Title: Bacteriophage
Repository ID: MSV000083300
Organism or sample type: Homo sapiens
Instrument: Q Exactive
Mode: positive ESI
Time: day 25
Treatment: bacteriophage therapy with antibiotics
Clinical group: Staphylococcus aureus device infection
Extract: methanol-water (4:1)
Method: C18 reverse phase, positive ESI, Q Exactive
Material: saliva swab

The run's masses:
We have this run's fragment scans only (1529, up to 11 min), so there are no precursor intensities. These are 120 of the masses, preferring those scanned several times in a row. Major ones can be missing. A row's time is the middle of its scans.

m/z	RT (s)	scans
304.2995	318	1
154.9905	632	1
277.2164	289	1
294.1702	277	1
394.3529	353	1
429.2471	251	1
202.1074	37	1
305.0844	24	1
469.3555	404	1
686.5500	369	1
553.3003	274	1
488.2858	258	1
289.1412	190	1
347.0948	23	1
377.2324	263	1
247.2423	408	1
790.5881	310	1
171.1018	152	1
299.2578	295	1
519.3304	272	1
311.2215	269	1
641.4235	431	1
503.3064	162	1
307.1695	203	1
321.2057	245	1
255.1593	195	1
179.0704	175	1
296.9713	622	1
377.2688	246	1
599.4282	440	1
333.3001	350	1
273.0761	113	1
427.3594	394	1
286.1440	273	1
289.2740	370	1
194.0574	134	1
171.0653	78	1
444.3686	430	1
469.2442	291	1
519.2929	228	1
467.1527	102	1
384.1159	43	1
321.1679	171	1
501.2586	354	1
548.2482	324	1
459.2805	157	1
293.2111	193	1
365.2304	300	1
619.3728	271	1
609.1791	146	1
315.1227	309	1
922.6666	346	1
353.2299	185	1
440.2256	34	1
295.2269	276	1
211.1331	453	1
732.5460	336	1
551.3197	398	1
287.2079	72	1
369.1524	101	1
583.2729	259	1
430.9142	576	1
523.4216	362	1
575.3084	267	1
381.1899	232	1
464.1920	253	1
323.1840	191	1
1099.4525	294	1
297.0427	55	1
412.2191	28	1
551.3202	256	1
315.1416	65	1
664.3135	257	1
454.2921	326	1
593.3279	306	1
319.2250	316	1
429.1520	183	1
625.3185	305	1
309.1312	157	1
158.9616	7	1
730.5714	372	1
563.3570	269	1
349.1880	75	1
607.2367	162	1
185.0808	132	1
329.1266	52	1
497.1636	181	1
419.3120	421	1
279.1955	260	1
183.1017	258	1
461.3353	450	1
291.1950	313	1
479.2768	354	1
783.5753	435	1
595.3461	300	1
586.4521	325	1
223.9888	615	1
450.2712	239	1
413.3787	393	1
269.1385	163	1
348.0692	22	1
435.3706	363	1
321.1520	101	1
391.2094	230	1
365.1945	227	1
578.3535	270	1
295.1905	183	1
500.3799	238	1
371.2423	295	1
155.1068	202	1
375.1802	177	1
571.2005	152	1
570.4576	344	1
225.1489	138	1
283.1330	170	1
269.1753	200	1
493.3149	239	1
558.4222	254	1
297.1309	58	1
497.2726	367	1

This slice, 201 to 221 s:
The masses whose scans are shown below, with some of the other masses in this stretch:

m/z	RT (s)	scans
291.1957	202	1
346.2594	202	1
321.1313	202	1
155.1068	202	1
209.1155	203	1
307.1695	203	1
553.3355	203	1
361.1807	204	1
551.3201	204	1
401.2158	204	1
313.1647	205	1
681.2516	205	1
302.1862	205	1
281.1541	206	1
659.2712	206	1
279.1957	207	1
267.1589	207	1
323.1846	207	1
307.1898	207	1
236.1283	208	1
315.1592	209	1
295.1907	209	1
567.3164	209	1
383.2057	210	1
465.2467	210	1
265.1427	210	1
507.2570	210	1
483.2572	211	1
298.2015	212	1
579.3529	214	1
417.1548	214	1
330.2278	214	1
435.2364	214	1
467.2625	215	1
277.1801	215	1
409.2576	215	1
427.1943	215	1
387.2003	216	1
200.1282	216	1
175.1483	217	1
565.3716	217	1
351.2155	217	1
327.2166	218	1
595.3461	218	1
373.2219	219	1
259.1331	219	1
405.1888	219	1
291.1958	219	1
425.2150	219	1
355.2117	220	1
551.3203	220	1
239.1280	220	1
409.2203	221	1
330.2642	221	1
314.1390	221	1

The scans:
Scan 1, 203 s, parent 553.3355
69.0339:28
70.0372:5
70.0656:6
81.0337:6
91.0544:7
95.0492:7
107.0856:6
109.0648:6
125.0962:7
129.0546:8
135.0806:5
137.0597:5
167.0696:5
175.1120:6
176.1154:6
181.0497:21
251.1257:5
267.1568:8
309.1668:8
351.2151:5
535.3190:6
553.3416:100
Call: Low-mass fragments fit 135.0806 C9H11O+, 129.0546 C6H9O3+, 125.0962 C8H13O+, 109.0648 C7H9O+, 107.0856 C8H11+, 95.0492 C6H7O+, 91.0544 C7H7+, 81.0337 C5H5O+, 70.0656 C4H8N+, 69.0339 C4H5O+.

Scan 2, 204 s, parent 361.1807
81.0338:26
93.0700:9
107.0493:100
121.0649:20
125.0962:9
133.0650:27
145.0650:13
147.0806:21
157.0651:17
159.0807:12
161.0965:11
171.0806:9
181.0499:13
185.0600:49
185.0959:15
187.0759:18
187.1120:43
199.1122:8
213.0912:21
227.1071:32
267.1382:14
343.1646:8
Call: Ranked ion formulas (unconfirmed): C24H25O3+, score 0.79. If C24H25O3+: peaks explained: 267.1382 C18H19O2+, 227.1071 C15H15O2+, 213.0912 C14H13O2+, 199.1122 C14H15O+, 187.1120 C13H15O+, 187.0759 C12H11O2+, 185.0959 C13H13O+, 185.0600 C12H9O2+, 171.0806 C12H11O+, 161.0965 C11H13O+, 159.0807 C11H11O+, 157.0651 C11H9O+, 147.0806 C10H11O+, 145.0650 C10H9O+, 133.0650 C9H9O+, 125.0962 C8H13O+, 121.0649 C8H9O+, 107.0493 C7H7O+, 93.0700 C7H9+, 81.0338 C5H5O+.

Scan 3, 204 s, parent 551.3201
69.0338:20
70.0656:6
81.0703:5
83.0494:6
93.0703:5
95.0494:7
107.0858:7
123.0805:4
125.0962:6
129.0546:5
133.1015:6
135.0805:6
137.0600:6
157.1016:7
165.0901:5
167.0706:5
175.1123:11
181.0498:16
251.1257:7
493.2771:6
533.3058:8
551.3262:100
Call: Low-mass fragments fit 157.1016 C12H13+, 137.0600 C8H9O2+, 135.0805 C9H11O+, 133.1015 C10H13+, 129.0546 C6H9O3+, 125.0962 C8H13O+, 123.0805 C8H11O+, 107.0858 C8H11+, 95.0494 C6H7O+, 93.0703 C7H9+, 83.0494 C5H7O+, 81.0703 C6H9+, 70.0656 C4H8N+, 69.0338 C4H5O+.

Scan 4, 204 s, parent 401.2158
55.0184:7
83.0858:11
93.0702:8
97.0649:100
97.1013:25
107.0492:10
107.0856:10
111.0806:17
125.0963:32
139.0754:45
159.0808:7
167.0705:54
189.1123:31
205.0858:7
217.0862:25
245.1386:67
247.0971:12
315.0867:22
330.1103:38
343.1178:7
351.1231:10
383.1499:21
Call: Low-mass fragments fit 125.0963 C8H13O+, 111.0806 C7H11O+, 107.0856 C8H11+, 107.0492 C7H7O+, 97.1013 C7H13+, 97.0649 C6H9O+, 93.0702 C7H9+, 83.0858 C6H11+, 55.0184 C3H3O+.

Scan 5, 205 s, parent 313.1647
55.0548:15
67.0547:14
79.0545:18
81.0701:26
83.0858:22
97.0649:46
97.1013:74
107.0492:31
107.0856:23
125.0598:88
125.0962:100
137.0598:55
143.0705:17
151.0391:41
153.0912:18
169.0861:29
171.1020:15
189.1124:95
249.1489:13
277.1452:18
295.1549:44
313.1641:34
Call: The ion is C16H25O6+. (p = 0.98).
Peak formulas, by exact mass:
  55.0548 = C4H7+
  67.0547 = C5H7+
  79.0545 = C6H7+
  81.0701 = C6H9+
  83.0858 = C6H11+
  97.0649 = C6H9O+
  97.1013 = C7H13+
  107.0492 = C7H7O+
  107.0856 = C8H11+
  125.0598 = C7H9O2+
  125.0962 = C8H13O+
  137.0598 = C8H9O2+
  143.0705 = C7H11O3+
  151.0391 = C8H7O3+
  153.0912 = C9H13O2+
  169.0861 = C9H13O3+
  171.1020 = C9H15O3+
  189.1124 = C9H17O4+
  249.1489 = C15H21O3+ loss of CH2O2 + H2O
  295.1549 = C16H23O5+ loss of H2O
  313.1641 = precursor

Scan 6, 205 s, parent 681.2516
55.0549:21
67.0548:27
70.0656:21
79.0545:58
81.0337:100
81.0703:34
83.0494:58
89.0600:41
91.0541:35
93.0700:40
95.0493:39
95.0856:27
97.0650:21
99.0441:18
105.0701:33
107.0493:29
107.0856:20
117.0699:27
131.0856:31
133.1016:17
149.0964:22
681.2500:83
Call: Ranked ion formulas (unconfirmed): C31H41N2O15+, score 0.25. Low-mass fragments fit 149.0964 C10H13O+, 133.1016 C10H13+, 131.0856 C10H11+, 117.0699 C9H9+, 107.0856 C8H11+, 107.0493 C7H7O+, 105.0701 C8H9+, 99.0441 C5H7O2+, 97.0650 C6H9O+, 95.0856 C7H11+, 95.0493 C6H7O+, 93.0700 C7H9+, 91.0541 C7H7+, 89.0600 C4H9O2+, 83.0494 C5H7O+, 81.0703 C6H9+, 81.0337 C5H5O+, 79.0545 C6H7+, 70.0656 C4H8N+, 67.0548 C5H7+, 55.0549 C4H7+.

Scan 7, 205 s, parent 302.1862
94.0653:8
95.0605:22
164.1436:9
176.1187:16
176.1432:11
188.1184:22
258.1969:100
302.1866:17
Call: Level 4: C17H23N3O2 | [M+H]+.
Peak formulas, by exact mass:
  94.0653 = C6H8N+
  95.0605 = C5H7N2+
  164.1436 = C11H18N+
  176.1187 = C10H14N3+
  176.1432 = C12H18N+
  188.1184 = C11H14N3+
  258.1969 = C16H24N3+ loss of CO2
  302.1866 = precursor

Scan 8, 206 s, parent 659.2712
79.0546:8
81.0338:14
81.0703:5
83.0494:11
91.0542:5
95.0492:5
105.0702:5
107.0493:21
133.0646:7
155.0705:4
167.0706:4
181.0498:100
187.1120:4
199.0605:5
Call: Ranked ion formulas (unconfirmed): C34H43O13+, score 0.66; C35H39N4O9+, score 0.10. If right, neutral C34H42O13, [M+H]+. If C34H43O13+: assigned ions: 199.0605 C9H11O5+, 187.1120 C13H15O+, 181.0498 C9H9O4+, 167.0706 C9H11O3+, 155.0705 C8H11O3+, 133.0646 C9H9O+, 107.0493 C7H7O+, 105.0702 C8H9+, 95.0492 C6H7O+, 91.0542 C7H7+, 83.0494 C5H7O+, 81.0703 C6H9+, 81.0338 C5H5O+, 79.0546 C6H7+.

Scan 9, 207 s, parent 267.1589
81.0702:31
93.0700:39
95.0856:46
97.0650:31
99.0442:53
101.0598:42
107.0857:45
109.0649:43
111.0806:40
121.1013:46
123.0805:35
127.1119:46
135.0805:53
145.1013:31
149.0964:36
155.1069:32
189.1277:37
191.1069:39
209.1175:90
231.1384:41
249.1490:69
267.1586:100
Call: The ion is C15H23O4+. (p = 1.00).
Peak formulas, by exact mass:
  81.0702 = C6H9+
  93.0700 = C7H9+
  95.0856 = C7H11+
  97.0650 = C6H9O+
  99.0442 = C5H7O2+
  101.0598 = C5H9O2+
  107.0857 = C8H11+
  109.0649 = C7H9O+
  111.0806 = C7H11O+
  121.1013 = C9H13+
  123.0805 = C8H11O+
  127.1119 = C8H15O+
  135.0805 = C9H11O+
  145.1013 = C11H13+
  149.0964 = C10H13O+
  155.1069 = C9H15O2+
  189.1277 = C13H17O+ loss of C2H6O3
  191.1069 = C12H15O2+ loss of C3H8O2
  209.1175 = C12H17O3+ loss of C3H6O
  231.1384 = C15H19O2+ loss of 2 H2O
  249.1490 = C15H21O3+ loss of H2O
  267.1586 = precursor

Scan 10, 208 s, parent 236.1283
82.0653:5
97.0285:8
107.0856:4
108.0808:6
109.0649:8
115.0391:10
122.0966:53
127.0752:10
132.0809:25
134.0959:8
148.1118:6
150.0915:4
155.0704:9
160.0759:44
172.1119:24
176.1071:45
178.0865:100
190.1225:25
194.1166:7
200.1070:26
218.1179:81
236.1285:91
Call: Ion C13H18NO3+, likely [M+H]+ of C13H17NO3; structure open. (p = 0.86).
Peak formulas, by exact mass:
  82.0653 = C5H8N+
  97.0285 = C5H5O2+
  107.0856 = C8H11+
  108.0808 = C7H10N+
  109.0649 = C7H9O+
  115.0391 = C5H7O3+
  122.0966 = C8H12N+
  127.0752 = C7H11O2+
  132.0809 = C9H10N+
  134.0959 = C9H12N+
  148.1118 = C10H14N+ loss of C3H4O3
  150.0915 = C9H12NO+ loss of C4H6O2
  155.0704 = C8H11O3+ loss of C5H7N
  160.0759 = C10H10NO+ loss of C3H8O2
  172.1119 = C12H14N+ loss of CH2O2 + H2O
  176.1071 = C11H14NO+ loss of C2H4O2
  178.0865 = C10H12NO2+ loss of C3H6O
  190.1225 = C12H16NO+ loss of CH2O2
  200.1070 = C13H14NO+ loss of 2 H2O
  218.1179 = C13H16NO2+ loss of H2O
  236.1285 = precursor

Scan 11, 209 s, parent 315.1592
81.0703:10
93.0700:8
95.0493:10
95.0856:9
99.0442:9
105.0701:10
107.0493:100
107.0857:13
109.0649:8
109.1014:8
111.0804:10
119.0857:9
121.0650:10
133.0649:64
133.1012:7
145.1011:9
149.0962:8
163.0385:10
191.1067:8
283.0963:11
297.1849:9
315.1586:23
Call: [M+H]+ of C19H22O4; best candidate, uncertain: Platyphyllonol, O=C(CCc1ccc(O)cc1)CC(O)CCc1ccc(O)cc1. (p = 0.50).
Chance of each structure for C19H22O4 [M+H]+:
  Platyphyllonol, O=C(CCc1ccc(O)cc1)CC(O)CCc1ccc(O)cc1: 50%
  other: 50%
Peak formulas, by exact mass:
  81.0703 = C6H9+
  93.0700 = C7H9+
  95.0493 = C6H7O+
  95.0856 = C7H11+
  99.0442 = C5H7O2+
  105.0701 = C8H9+
  107.0493 = C7H7O+
  107.0857 = C8H11+
  109.0649 = C7H9O+
  109.1014 = C8H13+
  111.0804 = C7H11O+
  119.0857 = C9H11+
  121.0650 = C8H9O+
  133.0649 = C9H9O+
  133.1012 = C10H13+
  145.1011 = C11H13+
  149.0962 = C10H13O+
  163.0385 = C9H7O3+
  191.1067 = C12H15O2+
  315.1586 = precursor

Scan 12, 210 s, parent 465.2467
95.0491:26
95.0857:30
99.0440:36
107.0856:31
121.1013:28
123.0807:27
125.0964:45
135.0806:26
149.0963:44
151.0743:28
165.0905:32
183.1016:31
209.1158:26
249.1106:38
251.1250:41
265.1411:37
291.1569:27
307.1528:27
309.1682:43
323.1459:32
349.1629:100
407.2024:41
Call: Low-mass fragments fit 149.0963 C10H13O+, 135.0806 C9H11O+, 125.0964 C8H13O+, 123.0807 C8H11O+, 121.1013 C9H13+, 107.0856 C8H11+, 99.0440 C5H7O2+, 95.0857 C7H11+, 95.0491 C6H7O+.

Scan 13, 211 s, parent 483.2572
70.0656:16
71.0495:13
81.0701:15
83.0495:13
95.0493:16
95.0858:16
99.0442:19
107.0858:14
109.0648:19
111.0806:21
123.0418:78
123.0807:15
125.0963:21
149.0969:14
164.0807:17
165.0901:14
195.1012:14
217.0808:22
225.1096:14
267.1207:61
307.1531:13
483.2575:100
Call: Low-mass fragments fit 149.0969 C10H13O+, 125.0963 C8H13O+, 123.0807 C8H11O+, 111.0806 C7H11O+, 109.0648 C7H9O+, 107.0858 C8H11+, 99.0442 C5H7O2+, 95.0858 C7H11+, 95.0493 C6H7O+, 83.0495 C5H7O+, 81.0701 C6H9+, 71.0495 C4H7O+, 70.0656 C4H8N+.

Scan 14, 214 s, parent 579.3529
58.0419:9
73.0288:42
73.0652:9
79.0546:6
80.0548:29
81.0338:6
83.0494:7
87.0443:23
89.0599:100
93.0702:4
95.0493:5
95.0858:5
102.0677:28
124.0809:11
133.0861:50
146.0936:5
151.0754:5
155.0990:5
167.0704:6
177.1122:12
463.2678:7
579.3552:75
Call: Ranked ion formulas (unconfirmed): C32H51O9+, score 0.65. If C32H51O9+: peaks explained: 167.0704 C9H11O3+, 151.0754 C9H11O2+, 95.0858 C7H11+, 95.0493 C6H7O+, 93.0702 C7H9+, 87.0443 C4H7O2+, 83.0494 C5H7O+, 81.0338 C5H5O+, 79.0546 C6H7+, 73.0652 C4H9O+, 73.0288 C3H5O2+.

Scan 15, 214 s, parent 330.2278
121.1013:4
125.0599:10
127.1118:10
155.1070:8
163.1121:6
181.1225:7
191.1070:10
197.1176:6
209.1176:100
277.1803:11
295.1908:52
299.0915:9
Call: Ion C17H32NO5+, likely [M+NH4]+ of C17H28O5; structure open. Some main peaks are unassigned, so the spectrum may be mixed.

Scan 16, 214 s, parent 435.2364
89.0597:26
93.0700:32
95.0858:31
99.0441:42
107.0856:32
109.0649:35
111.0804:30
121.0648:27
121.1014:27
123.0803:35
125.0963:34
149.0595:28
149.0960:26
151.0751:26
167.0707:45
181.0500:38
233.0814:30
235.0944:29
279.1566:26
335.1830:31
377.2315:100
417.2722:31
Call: Ranked ion formulas (unconfirmed): C24H35O7+, score 0.63. If right, neutral C24H34O7, [M+H]+. If C24H35O7+: peaks explained: 377.2315 C22H33O5+, 233.0814 C13H13O4+, 181.0500 C9H9O4+, 167.0707 C9H11O3+, 151.0751 C9H11O2+, 149.0960 C10H13O+, 149.0595 C9H9O2+, 125.0963 C8H13O+, 123.0803 C8H11O+, 121.1014 C9H13+, 121.0648 C8H9O+, 111.0804 C7H11O+, 109.0649 C7H9O+, 107.0856 C8H11+, 99.0441 C5H7O2+, 95.0858 C7H11+, 93.0700 C7H9+.

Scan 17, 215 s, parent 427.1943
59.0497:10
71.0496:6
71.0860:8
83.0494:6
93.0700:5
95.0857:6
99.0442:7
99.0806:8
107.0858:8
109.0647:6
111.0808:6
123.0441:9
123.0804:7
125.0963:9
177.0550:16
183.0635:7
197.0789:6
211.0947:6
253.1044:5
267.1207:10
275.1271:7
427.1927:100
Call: Tentative composition C19H32NaO9+.
Peak formulas, by exact mass:
  59.0497 = C3H7O+
  71.0496 = C4H7O+
  71.0860 = C5H11+
  83.0494 = C5H7O+
  93.0700 = C7H9+
  95.0857 = C7H11+
  99.0442 = C5H7O2+
  99.0806 = C6H11O+
  107.0858 = C8H11+
  109.0647 = C7H9O+
  111.0808 = C7H11O+
  123.0441 = C7H7O2+
  123.0804 = C8H11O+
  125.0963 = C8H13O+
  177.0550 = C10H9O3+
  183.0635 = C7H12NaO4+
  197.0789 = C8H14NaO4+
  211.0947 = C9H16NaO4+
  253.1044 = C11H18NaO5+
  267.1207 = C12H20NaO5+
  275.1271 = C16H19O4+
  427.1927 = precursor

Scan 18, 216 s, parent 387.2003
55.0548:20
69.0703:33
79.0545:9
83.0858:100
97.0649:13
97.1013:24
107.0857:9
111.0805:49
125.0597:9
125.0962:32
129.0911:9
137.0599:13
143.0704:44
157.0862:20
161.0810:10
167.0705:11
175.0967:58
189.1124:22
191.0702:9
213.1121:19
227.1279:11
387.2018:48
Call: Tentative composition C19H31O8+. (p = 0.88).
Peak formulas, by exact mass:
  55.0548 = C4H7+
  69.0703 = C5H9+
  79.0545 = C6H7+
  83.0858 = C6H11+
  97.0649 = C6H9O+
  97.1013 = C7H13+
  107.0857 = C8H11+
  111.0805 = C7H11O+
  125.0597 = C7H9O2+
  125.0962 = C8H13O+
  129.0911 = C7H13O2+
  137.0599 = C8H9O2+
  143.0704 = C7H11O3+
  157.0862 = C8H13O3+
  161.0810 = C7H13O4+
  167.0705 = C9H11O3+
  175.0967 = C8H15O4+
  189.1124 = C9H17O4+
  191.0702 = C11H11O3+
  213.1121 = C11H17O4+
  227.1279 = C12H19O4+
  387.2018 = precursor

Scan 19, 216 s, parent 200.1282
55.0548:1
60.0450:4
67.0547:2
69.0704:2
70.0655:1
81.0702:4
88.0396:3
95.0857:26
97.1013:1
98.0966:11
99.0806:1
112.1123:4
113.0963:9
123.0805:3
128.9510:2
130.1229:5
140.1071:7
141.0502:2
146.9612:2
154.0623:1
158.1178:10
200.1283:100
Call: The ion is C10H18NO3+. (p = 0.95).
Peak formulas, by exact mass:
  55.0548 = C4H7+
  60.0450 = C2H6NO+
  67.0547 = C5H7+
  69.0704 = C5H9+
  70.0655 = C4H8N+
  81.0702 = C6H9+
  88.0396 = C3H6NO2+
  95.0857 = C7H11+
  97.1013 = C7H13+
  98.0966 = C6H12N+
  99.0806 = C6H11O+
  112.1123 = C7H14N+ loss of C3H4O3
  113.0963 = C7H13O+ loss of C3H5NO2
  123.0805 = C8H11O+ loss of C2H7NO2
  130.1229 = C7H16NO+ loss of C3H2O2
  140.1071 = C8H14NO+ loss of C2H4O2
  158.1178 = C8H16NO2+ loss of C2H2O
  200.1283 = precursor

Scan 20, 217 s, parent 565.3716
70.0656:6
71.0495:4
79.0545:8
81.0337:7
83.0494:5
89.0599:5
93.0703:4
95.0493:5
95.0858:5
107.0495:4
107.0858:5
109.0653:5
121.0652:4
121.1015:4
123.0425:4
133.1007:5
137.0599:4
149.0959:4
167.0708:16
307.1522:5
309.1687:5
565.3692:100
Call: Low-mass fragments fit 167.0708 C9H11O3+, 149.0959 C10H13O+, 121.1015 C9H13+, 121.0652 C8H9O+, 109.0653 C7H9O+, 107.0858 C8H11+, 107.0495 C7H7O+, 95.0858 C7H11+, 95.0493 C6H7O+, 93.0703 C7H9+, 89.0599 C4H9O2+, 83.0494 C5H7O+, 81.0337 C5H5O+, 79.0545 C6H7+, 71.0495 C4H7O+, 70.0656 C4H8N+.

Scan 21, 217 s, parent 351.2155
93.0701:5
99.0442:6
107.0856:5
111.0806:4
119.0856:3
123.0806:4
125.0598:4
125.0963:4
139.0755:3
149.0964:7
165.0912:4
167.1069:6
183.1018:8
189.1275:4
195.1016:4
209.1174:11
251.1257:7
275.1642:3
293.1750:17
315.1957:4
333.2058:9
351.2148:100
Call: Ranked ion formulas (unconfirmed): C20H31O5+, score 0.88. If C20H31O5+: peaks explained: 333.2058 C20H29O4+, 315.1957 C20H27O3+, 293.1750 C17H25O4+, 275.1642 C17H23O3+, 209.1174 C12H17O3+, 195.1016 C11H15O3+, 189.1275 C13H17O+, 183.1018 C10H15O3+, 167.1069 C10H15O2+, 165.0912 C10H13O2+, 149.0964 C10H13O+, 139.0755 C8H11O2+, 125.0963 C8H13O+, 125.0598 C7H9O2+, 123.0806 C8H11O+, 119.0856 C9H11+, 111.0806 C7H11O+, 107.0856 C8H11+, 99.0442 C5H7O2+, 93.0701 C7H9+. Losses from the precursor: H2O to 333.2058.

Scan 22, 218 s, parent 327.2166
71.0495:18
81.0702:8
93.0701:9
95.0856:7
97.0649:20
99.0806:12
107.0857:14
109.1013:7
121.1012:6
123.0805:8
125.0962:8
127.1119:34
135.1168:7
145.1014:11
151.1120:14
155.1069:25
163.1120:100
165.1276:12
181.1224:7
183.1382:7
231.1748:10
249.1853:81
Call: Ion C18H31O5+, likely [M+H]+ of C18H30O5; structure open. (p = 0.86).
Peak formulas, by exact mass:
  71.0495 = C4H7O+
  81.0702 = C6H9+
  93.0701 = C7H9+
  95.0856 = C7H11+
  97.0649 = C6H9O+
  99.0806 = C6H11O+
  107.0857 = C8H11+
  109.1013 = C8H13+
  121.1012 = C9H13+
  123.0805 = C8H11O+
  125.0962 = C8H13O+
  127.1119 = C8H15O+
  135.1168 = C10H15+
  145.1014 = C11H13+
  151.1120 = C10H15O+
  155.1069 = C9H15O2+
  163.1120 = C11H15O+
  165.1276 = C11H17O+
  181.1224 = C11H17O2+
  183.1382 = C11H19O2+
  231.1748 = C16H23O+
  249.1853 = C16H25O2+ loss of C2H6O3

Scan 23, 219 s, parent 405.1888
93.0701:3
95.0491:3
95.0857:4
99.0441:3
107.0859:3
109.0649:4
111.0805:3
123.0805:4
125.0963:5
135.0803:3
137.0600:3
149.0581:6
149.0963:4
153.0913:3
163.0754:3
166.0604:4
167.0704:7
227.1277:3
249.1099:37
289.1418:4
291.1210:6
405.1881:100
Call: Ion C20H30NaO7+, likely [M+Na]+ of C20H30O7; structure open. (p = 0.90).
Chance of each structure for C20H30O7 [M+Na]+:
  Botcinin I, CCCCC(=O)C=CC(=O)OC1C(C)OC2(C)C(O)C(C)C(=O)OC2C1C: 24%
  other: 76%
Peak formulas, by exact mass:
  93.0701 = C7H9+
  95.0491 = C6H7O+
  95.0857 = C7H11+
  99.0441 = C5H7O2+
  107.0859 = C8H11+
  109.0649 = C7H9O+
  111.0805 = C7H11O+
  123.0805 = C8H11O+
  125.0963 = C8H13O+
  135.0803 = C9H11O+
  137.0600 = C8H9O2+
  149.0581 = C7H10NaO2+
  149.0963 = C10H13O+
  153.0913 = C9H13O2+
  163.0754 = C10H11O2+
  167.0704 = C9H11O3+
  227.1277 = C12H19O4+
  249.1099 = C12H18NaO4+
  289.1418 = C15H22NaO4+
  291.1210 = C14H20NaO5+
  405.1881 = precursor

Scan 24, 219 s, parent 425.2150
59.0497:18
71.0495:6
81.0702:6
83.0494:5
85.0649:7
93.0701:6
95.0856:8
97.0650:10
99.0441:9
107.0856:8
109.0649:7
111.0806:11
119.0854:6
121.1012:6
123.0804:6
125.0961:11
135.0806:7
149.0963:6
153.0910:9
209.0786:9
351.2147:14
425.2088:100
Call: Losses from the precursor: C2H2O3 to 351.2147. Low-mass fragments fit 149.0963 C10H13O+, 135.0806 C9H11O+, 125.0961 C8H13O+, 123.0804 C8H11O+, 121.1012 C9H13+, 119.0854 C9H11+, 111.0806 C7H11O+, 109.0649 C7H9O+, 107.0856 C8H11+, 99.0441 C5H7O2+, 97.0650 C6H9O+, 95.0856 C7H11+, 93.0701 C7H9+, 85.0649 C5H9O+, 83.0494 C5H7O+, 81.0702 C6H9+, 71.0495 C4H7O+, 59.0497 C3H7O+.

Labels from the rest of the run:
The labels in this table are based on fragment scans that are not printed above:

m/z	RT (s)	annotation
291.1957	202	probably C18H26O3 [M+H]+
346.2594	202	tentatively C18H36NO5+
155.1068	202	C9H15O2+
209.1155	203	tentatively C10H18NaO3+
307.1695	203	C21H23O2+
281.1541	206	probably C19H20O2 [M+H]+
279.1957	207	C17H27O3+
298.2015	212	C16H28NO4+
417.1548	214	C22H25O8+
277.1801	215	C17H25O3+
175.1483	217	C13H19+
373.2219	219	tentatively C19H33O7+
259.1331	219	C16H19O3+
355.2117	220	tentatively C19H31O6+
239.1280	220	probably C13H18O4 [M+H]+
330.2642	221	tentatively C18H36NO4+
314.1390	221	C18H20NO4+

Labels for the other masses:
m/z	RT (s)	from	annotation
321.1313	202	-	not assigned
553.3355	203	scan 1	not assigned
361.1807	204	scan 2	not assigned
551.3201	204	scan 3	not assigned
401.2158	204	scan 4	not assigned
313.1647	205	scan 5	C16H25O6+
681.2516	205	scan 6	not assigned
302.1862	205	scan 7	probably C17H23N3O2 [M+H]+
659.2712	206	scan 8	not assigned
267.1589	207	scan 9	C15H23O4+
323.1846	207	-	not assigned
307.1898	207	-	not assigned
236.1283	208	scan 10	probably C13H17NO3 [M+H]+
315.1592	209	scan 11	tentatively Platyphyllonol, C19H22O4 [M+H]+
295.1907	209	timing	probably [M+H-H2O]+ of the molecule that gives 330.2278 (C17H28O5)
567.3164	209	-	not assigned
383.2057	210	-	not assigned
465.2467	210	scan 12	not assigned
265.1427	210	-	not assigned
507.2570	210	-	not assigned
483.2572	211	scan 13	not assigned
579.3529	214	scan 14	not assigned
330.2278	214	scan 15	probably C17H28O5 [M+NH4]+ (the spectrum may be mixed)
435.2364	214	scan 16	not assigned
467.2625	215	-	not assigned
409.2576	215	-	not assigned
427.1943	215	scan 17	tentatively C19H32NaO9+
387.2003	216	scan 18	tentatively C19H31O8+
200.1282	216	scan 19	C10H18NO3+
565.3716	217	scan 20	not assigned
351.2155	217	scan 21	not assigned
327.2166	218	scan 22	probably C18H30O5 [M+H]+
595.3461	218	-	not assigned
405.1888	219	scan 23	probably C20H30O7 [M+Na]+
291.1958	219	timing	probably [M+H-2H2O]+ of the molecule that gives 327.2166 (C18H30O5)
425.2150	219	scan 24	not assigned
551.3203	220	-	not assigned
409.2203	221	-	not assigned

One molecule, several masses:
- At 214 s, 2 masses probably come from one molecule, C17H28O5: 330.2278 [M+NH4]+ and 295.1907 [M+H-H2O]+.
- At 218 s, 2 masses probably come from one molecule, C18H30O5: 327.2166 [M+H]+ and 291.1958 [M+H-2H2O]+.